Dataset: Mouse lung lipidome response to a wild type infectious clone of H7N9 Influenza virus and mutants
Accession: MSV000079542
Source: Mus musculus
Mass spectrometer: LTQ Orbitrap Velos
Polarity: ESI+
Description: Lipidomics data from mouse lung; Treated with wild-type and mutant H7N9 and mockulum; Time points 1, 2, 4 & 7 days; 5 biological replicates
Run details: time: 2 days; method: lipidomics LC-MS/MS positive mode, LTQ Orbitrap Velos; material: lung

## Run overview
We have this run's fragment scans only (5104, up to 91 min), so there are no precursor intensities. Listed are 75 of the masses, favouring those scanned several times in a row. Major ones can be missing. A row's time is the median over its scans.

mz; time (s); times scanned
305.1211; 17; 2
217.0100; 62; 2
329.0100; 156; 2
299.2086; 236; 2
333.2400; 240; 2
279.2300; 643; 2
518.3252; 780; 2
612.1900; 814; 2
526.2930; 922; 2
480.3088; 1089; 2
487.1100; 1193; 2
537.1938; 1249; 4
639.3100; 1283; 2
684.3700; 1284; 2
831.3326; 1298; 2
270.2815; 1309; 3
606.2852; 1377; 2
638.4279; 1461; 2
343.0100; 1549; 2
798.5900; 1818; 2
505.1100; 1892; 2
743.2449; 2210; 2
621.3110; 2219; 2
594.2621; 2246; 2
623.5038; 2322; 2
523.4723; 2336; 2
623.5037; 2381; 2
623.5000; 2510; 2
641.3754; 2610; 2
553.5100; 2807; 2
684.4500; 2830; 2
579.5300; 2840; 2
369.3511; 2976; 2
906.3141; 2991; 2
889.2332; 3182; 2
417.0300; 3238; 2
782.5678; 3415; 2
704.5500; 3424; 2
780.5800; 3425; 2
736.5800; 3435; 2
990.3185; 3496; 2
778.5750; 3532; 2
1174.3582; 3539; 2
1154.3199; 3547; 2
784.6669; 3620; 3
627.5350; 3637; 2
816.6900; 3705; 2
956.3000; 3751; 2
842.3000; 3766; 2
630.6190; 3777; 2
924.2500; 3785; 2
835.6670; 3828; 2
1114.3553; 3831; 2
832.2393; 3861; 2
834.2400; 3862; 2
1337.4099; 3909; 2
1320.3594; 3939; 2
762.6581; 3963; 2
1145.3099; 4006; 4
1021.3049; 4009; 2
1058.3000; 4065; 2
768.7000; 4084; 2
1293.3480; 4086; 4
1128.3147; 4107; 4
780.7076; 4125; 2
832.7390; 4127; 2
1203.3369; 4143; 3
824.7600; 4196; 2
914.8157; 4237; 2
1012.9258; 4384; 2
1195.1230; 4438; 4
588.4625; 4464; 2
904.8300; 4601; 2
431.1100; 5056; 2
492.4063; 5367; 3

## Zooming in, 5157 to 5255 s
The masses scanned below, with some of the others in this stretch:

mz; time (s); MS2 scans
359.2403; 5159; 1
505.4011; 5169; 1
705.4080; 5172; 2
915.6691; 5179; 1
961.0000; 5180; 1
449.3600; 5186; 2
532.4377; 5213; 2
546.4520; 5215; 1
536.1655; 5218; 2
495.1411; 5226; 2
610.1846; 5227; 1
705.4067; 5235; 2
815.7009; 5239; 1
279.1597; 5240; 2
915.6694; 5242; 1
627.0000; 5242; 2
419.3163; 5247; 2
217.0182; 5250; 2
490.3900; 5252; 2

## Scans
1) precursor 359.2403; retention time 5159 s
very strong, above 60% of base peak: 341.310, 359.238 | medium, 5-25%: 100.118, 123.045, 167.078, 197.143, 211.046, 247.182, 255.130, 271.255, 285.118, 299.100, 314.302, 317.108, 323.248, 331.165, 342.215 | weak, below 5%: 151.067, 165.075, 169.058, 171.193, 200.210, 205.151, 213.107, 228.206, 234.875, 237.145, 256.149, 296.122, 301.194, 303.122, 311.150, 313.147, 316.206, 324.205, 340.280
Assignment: Losses from the precursor: NH3 to 342.215. Small ions: 123.045 C7H7O2+. Formula: undetermined. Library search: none.

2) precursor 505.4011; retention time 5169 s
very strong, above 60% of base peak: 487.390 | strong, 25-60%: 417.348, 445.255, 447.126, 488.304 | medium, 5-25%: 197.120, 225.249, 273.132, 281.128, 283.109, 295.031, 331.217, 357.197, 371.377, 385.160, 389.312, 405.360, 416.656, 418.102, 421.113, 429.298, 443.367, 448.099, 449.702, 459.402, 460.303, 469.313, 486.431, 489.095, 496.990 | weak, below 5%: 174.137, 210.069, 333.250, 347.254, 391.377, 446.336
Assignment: Ion formula probably C30H53N2O4+.

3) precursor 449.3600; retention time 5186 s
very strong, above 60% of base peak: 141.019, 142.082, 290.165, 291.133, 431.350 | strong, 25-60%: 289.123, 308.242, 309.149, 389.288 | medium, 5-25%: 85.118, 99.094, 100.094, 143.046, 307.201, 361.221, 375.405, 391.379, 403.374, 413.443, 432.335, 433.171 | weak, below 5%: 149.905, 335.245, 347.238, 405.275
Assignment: Losses from the precursor: NH3 to 432.335, H2O to 431.350. Small ions: 141.019 C6H5O4+. Formula: undetermined. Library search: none.

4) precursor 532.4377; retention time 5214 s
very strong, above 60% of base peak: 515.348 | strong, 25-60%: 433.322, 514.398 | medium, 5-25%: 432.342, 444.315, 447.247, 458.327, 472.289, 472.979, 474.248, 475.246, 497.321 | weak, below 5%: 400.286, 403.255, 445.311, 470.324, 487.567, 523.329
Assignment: Ion formula probably C33H58NO4+. A better scan would help confirm this.

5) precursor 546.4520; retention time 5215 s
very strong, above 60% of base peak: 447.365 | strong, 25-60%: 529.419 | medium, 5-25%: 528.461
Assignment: Ion formula probably C34H60NO4+. A better scan would help confirm this. (p = 0.79).
Assigned peaks:
447.365 C32H47O+

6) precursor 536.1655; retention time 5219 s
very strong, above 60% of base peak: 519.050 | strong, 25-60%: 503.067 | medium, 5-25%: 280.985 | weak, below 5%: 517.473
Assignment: Likely siloxane background ion. A better scan would help confirm this. (p = 0.93)

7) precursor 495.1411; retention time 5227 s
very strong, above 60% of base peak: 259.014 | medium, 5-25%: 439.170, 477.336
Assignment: Ranked ion formulas (unconfirmed): C20H28N2NaO9S+, score 0.26. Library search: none.

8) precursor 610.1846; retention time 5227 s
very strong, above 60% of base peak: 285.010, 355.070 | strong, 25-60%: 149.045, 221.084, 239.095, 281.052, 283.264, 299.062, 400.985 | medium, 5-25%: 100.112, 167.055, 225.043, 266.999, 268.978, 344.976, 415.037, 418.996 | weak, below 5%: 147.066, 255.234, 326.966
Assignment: Small ions: 149.045 C5H9O5+, 100.112 C6H14N+. Formula: undetermined. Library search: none.

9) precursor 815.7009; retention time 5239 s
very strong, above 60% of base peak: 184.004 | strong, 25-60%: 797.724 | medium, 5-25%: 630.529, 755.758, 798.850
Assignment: Ion formula probably C47H96N2O6P+.

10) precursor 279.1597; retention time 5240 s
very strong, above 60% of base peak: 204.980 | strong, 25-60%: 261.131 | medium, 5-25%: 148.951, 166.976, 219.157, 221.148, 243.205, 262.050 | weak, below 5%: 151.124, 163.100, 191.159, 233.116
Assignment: Composition C16H23O4+; not identified further. A better scan would help confirm this. Much of the strong signal is not assigned to this ion.

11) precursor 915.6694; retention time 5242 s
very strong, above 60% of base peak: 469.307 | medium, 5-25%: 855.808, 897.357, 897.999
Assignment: Ion formula probably C56H92NaO8+. (p = 0.56).
Assigned peaks:
469.307 C31H42NaO2+

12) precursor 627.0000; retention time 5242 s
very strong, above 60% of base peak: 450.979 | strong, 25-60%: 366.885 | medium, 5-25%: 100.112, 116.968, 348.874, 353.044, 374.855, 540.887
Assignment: Likely inorganic or metal-containing ion. (p = 0.80)

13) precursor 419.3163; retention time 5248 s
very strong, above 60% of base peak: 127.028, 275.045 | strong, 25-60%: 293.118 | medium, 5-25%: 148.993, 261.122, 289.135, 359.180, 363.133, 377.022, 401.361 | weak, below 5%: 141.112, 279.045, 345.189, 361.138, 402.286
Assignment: Ion formula probably C26H43O4+. A better scan would help confirm this. Much of the strong signal is not assigned to this ion.

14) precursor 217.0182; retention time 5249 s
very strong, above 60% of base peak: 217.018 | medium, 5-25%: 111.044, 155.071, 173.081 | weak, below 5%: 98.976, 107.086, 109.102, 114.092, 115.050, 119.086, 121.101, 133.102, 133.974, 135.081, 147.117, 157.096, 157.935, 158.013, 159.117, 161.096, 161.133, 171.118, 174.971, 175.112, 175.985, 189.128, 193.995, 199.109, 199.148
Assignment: Small ions: 111.044 C6H7O2+. Formula: undetermined. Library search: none.

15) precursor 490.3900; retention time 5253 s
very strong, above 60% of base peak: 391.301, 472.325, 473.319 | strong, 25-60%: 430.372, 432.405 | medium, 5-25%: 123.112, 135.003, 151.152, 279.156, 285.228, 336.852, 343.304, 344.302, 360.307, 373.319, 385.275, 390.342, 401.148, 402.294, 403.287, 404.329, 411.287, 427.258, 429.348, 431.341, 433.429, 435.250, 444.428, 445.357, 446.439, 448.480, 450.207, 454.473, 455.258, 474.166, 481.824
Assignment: Ion formula probably C30H52NO4+.

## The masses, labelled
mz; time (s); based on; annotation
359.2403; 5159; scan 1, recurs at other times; unlabelled (perhaps background, or a peak's tail)
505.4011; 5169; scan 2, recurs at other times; tentatively C30H53N2O4+ (perhaps background, or a peak's tail)
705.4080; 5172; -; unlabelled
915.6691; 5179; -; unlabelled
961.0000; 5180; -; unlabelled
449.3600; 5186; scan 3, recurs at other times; unlabelled (perhaps background, or a peak's tail)
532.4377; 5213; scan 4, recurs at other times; tentatively C33H58NO4+ (perhaps background, or a peak's tail)
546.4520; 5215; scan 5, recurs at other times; tentatively C34H60NO4+ (perhaps background, or a peak's tail)
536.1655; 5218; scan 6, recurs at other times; probably a siloxane background ion (perhaps background, or a peak's tail)
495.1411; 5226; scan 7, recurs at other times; unlabelled (perhaps background, or a peak's tail)
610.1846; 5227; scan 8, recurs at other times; unlabelled (perhaps background, or a peak's tail)
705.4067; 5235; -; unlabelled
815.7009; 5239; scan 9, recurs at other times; tentatively C47H96N2O6P+ (perhaps background, or a peak's tail)
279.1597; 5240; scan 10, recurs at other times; probably C16H23O4+ (the spectrum may be mixed) (perhaps background, or a peak's tail)
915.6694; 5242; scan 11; tentatively C56H92NaO8+
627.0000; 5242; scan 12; probably an inorganic or metal-containing ion
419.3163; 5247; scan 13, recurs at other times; tentatively C26H43O4+ (the spectrum may be mixed) (perhaps background, or a peak's tail)
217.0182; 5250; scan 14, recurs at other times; unlabelled (perhaps background, or a peak's tail)
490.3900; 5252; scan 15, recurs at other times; tentatively C30H52NO4+ (perhaps background, or a peak's tail)